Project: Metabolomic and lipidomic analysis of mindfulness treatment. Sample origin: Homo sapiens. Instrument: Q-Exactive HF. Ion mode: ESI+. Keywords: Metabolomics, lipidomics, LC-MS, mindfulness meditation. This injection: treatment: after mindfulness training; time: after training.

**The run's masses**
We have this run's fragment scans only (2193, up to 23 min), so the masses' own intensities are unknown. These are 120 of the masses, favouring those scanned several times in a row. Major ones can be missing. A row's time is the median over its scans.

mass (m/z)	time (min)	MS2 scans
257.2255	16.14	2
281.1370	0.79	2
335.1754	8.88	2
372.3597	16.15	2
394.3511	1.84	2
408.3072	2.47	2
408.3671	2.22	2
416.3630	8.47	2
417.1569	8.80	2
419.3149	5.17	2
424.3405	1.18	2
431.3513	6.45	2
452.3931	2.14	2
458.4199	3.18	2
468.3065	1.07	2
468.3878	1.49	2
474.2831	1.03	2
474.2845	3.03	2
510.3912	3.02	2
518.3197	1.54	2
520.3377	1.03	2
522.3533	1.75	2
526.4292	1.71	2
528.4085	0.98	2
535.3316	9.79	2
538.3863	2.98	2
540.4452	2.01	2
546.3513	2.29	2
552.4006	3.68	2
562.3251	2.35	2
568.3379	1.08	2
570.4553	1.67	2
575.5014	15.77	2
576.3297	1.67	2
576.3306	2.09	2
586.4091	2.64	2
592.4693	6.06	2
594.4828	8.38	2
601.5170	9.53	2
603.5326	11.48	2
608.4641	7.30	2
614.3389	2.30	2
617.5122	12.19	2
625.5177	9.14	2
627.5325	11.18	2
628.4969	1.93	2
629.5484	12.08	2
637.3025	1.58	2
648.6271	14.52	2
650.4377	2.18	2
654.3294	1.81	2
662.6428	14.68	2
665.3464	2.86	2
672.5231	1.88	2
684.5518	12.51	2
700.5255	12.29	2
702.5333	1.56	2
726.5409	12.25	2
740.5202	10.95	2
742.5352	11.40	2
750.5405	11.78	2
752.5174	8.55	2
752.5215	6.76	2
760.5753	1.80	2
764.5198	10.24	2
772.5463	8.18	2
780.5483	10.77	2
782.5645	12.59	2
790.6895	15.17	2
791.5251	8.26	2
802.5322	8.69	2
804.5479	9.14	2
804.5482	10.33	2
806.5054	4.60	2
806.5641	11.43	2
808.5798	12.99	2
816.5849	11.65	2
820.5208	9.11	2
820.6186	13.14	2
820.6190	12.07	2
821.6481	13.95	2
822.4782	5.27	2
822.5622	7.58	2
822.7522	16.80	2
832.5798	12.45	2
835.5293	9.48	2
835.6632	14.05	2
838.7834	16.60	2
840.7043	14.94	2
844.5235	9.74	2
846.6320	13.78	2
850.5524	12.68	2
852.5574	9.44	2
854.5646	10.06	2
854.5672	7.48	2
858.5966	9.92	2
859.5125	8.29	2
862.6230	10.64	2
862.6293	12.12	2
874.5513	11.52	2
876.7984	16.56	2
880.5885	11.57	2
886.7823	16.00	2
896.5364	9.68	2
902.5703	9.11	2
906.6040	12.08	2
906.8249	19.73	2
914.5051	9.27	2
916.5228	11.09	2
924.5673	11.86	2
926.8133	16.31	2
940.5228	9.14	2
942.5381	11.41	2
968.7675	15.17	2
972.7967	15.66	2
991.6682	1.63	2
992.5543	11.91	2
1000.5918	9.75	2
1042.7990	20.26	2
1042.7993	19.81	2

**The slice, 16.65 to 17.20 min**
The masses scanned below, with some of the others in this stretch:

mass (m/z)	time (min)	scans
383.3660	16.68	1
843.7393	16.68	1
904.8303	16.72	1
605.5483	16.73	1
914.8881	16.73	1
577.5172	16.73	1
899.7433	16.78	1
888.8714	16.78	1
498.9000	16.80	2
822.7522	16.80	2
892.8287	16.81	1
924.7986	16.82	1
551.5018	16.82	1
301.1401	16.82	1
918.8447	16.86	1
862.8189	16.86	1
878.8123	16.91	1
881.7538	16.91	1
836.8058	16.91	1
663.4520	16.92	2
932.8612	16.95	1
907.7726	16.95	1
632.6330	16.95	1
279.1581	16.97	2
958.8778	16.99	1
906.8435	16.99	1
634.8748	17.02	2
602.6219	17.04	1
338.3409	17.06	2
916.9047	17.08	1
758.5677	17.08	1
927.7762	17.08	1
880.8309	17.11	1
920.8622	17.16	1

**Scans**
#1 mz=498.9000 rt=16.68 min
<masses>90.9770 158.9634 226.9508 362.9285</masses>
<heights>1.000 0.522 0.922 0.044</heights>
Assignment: Likely salt cluster ion.

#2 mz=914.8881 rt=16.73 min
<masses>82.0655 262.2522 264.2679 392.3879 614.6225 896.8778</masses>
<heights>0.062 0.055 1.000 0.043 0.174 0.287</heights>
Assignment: C60H116NO4+; most likely C60H115NO4 as [M+H]+. No structure assigned.
Peaks:
  82.0655: C5H8N+
  262.2522: C18H32N+
  264.2679: C18H34N+
  392.3879: C26H50NO+
  614.6225: C42H80NO+
  896.8778: C60H114NO3+ (H2O lost)
Chance of each structure for C60H115NO4 [M+H]+:
  CCCCCCCCC=CCCCCCCCC(=O)OCC(NC(=O)CCCCCCCCCCCCCCCCCCCCCCC)C(O)C=CCCCCCCCCCCCCC (in silico), p=0.18
  none of these, p=0.82

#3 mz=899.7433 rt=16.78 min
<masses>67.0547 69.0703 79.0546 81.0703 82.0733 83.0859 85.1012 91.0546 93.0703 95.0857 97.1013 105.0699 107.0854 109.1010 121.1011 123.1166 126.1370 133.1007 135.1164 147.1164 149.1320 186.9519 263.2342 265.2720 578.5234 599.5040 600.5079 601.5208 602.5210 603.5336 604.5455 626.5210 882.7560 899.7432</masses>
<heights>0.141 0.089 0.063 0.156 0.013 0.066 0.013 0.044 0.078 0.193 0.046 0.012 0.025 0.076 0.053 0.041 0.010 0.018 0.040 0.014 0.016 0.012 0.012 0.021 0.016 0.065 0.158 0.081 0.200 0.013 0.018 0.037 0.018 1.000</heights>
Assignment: Ion formula probably C55H104KO6+. This ion alone may not settle the call.
Peaks:
  67.0547: C5H7+
  69.0703: C5H9+
  79.0546: C6H7+
  81.0703: C6H9+
  83.0859: C6H11+
  85.1012: C6H13+
  91.0546: C7H7+
  93.0703: C7H9+
  95.0857: C7H11+
  97.1013: C7H13+
  105.0699: C8H9+
  107.0854: C8H11+
  109.1010: C8H13+
  121.1011: C9H13+
  123.1166: C9H15+
  133.1007: C10H13+
  135.1164: C10H15+
  147.1164: C11H15+
  149.1320: C11H17+
  601.5208: C39H69O4+
  603.5336: C39H71O4+
  899.7432: C55H104KO6+ precursor

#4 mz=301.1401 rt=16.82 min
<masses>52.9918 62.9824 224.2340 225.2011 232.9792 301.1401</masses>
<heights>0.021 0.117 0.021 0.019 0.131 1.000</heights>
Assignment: Ion formula probably C16H22NaO4+.

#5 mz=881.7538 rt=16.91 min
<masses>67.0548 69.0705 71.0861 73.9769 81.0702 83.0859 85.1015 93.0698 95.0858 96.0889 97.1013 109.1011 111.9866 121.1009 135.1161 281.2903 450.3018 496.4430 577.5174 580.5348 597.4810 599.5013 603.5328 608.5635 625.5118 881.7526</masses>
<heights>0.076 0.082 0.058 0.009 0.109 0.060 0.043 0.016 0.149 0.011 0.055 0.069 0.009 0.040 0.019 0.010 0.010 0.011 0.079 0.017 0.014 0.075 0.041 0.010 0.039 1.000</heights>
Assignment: C55H102NaO6+; most likely C55H102O6 as [M+Na]+. No structure assigned. This scan alone may not settle the call.
Peaks:
  67.0548: C5H7+
  69.0705: C5H9+
  71.0861: C5H11+
  81.0702: C6H9+
  83.0859: C6H11+
  85.1015: C6H13+
  93.0698: C7H9+
  95.0858: C7H11+
  97.1013: C7H13+
  109.1011: C8H13+
  121.1009: C9H13+
  135.1161: C10H15+
  881.7526: C55H102NaO6+ precursor

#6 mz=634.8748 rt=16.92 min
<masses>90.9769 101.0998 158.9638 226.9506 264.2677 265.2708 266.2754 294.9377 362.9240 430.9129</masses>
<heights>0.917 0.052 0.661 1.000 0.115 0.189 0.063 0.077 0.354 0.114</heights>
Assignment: Likely salt cluster ion.

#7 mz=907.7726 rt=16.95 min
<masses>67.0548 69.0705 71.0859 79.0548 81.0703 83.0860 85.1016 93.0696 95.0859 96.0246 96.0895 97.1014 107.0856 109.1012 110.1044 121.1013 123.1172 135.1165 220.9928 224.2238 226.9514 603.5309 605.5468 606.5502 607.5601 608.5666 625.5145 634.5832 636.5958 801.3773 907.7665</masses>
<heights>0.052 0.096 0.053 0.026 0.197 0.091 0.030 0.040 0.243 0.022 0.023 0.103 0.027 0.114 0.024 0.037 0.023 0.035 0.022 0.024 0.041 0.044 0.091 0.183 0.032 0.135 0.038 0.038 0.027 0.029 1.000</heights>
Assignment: By mass alone: 135.1165 C10H15+, 123.1172 C9H15+, 121.1013 C9H13+, 109.1012 C8H13+, 107.0856 C8H11+, 97.1014 C7H13+, 95.0859 C7H11+, 93.0696 C7H9+, 85.1016 C6H13+, 83.0860 C6H11+, 81.0703 C6H9+, 79.0548 C6H7+, 71.0859 C5H11+, 69.0705 C5H9+, 67.0548 C5H7+.

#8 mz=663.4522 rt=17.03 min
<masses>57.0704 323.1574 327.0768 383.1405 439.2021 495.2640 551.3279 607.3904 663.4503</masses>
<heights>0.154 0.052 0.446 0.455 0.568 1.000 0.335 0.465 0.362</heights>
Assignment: Mass differences fit C4H8 to 607.3904. By mass alone: 57.0704 C4H9+.

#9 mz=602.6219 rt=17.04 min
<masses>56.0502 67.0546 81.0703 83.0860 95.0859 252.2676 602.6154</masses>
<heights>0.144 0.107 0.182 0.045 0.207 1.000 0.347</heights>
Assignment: By mass alone: 95.0859 C7H11+, 81.0703 C6H9+, 67.0546 C5H7+, 56.0502 C3H6N+.

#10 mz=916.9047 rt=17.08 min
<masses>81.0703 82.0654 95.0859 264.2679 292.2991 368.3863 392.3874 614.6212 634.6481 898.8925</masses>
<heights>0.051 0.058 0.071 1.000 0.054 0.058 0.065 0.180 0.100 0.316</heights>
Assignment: By mass alone: 95.0859 C7H11+, 82.0654 C5H8N+, 81.0703 C6H9+.

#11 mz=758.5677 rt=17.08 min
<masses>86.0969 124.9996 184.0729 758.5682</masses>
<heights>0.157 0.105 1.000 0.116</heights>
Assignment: Lipid: PC 34:2 (C42H80NO8P, [M+H]+).
Peaks:
  86.0969: C5H12N+
  124.9996: C2H6O4P+
  184.0729: C5H15NO4P+
  758.5682: C42H81NO8P+ precursor

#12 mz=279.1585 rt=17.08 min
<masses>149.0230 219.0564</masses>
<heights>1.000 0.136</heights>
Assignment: Tentatively Dibutyl phthalate, CCCCOC(=O)c1ccccc1C(=O)OCCCC or a related isomer (C16H22O4, [M+H]+).
Peaks:
  149.0230: C8H5O3+

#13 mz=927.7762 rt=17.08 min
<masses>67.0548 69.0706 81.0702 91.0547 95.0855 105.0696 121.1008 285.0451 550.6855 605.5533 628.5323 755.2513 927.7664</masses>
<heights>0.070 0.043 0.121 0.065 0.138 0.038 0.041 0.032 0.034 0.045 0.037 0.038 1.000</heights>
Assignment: By mass alone: 121.1008 C9H13+, 105.0696 C8H9+, 95.0855 C7H11+, 91.0547 C7H7+, 81.0702 C6H9+, 69.0706 C5H9+, 67.0548 C5H7+. Commonly read as 91.0547 (benzyl or tropylium), though other structures fit.

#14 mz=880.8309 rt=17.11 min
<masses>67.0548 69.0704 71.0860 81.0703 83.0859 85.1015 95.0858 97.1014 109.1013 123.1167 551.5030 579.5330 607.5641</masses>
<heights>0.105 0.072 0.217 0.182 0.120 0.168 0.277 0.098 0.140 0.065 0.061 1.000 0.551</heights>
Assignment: Lipid: TG 52:0 (C55H106O6, [M+NH4]+).
Peaks:
  67.0548: C5H7+
  69.0704: C5H9+
  71.0860: C5H11+
  81.0703: C6H9+
  83.0859: C6H11+
  85.1015: C6H13+
  95.0858: C7H11+
  97.1014: C7H13+
  109.1013: C8H13+
  123.1167: C9H15+
  551.5030: C35H67O4+
  579.5330: C37H71O4+
  607.5641: C39H75O4+

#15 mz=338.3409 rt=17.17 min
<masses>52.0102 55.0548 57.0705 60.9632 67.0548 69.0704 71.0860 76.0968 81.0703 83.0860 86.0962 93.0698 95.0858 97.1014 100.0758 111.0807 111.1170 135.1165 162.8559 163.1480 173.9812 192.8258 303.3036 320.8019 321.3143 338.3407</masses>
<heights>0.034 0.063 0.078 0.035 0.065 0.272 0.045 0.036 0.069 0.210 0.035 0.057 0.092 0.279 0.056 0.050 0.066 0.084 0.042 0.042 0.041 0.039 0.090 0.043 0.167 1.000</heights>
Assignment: Composition C22H44NO+; not identified further.
Peaks:
  55.0548: C4H7+
  57.0705: C4H9+
  67.0548: C5H7+
  69.0704: C5H9+
  71.0860: C5H11+
  81.0703: C6H9+
  83.0860: C6H11+
  86.0962: C5H12N+
  93.0698: C7H9+
  95.0858: C7H11+
  97.1014: C7H13+
  100.0758: C5H10NO+
  111.0807: C7H11O+
  111.1170: C8H15+
  135.1165: C10H15+
  163.1480: C12H19+
  303.3036: C22H39+ (H2O + NH3 lost)
  321.3143: C22H41O+ (NH3 lost)
  338.3407: C22H44NO+ precursor

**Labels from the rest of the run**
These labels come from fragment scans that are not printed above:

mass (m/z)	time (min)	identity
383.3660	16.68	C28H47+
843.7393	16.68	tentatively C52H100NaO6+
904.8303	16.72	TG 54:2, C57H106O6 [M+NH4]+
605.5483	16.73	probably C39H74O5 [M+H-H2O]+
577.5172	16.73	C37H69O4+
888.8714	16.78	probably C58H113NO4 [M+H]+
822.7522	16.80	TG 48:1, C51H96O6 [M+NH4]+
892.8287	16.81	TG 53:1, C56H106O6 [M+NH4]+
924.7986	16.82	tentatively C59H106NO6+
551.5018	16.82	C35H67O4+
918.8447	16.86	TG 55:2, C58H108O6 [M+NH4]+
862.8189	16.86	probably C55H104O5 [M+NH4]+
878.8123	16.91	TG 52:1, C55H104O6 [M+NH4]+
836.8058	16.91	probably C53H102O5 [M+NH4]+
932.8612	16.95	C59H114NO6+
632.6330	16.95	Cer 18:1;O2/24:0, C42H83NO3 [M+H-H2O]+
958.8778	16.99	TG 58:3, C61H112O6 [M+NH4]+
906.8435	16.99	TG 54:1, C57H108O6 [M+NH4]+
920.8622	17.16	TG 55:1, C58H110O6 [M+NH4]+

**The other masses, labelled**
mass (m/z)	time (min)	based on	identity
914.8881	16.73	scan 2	probably C60H115NO4 [M+H]+
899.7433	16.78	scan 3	tentatively C55H104KO6+
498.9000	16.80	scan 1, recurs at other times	probably a salt cluster ion (perhaps background, or a peak's tail)
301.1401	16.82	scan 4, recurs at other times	tentatively C16H22NaO4+ (perhaps background, or a peak's tail)
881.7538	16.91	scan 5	probably C55H102O6 [M+Na]+
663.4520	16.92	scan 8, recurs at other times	no label (perhaps background, or a peak's tail)
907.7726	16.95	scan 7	no label
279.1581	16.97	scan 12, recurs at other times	tentatively Dibutyl phthalate or an isomer, C16H22O4 [M+H]+, usually a lab contaminant (perhaps background, or a peak's tail)
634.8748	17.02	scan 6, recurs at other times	probably a salt cluster ion (perhaps background, or a peak's tail)
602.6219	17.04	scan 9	no label
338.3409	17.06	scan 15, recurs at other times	C22H44NO+ (perhaps background, or a peak's tail)
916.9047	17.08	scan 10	no label
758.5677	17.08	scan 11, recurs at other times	PC 34:2, C42H80NO8P [M+H]+ (perhaps background, or a peak's tail)
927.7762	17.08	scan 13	no label
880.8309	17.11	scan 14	TG 52:0, C55H106O6 [M+NH4]+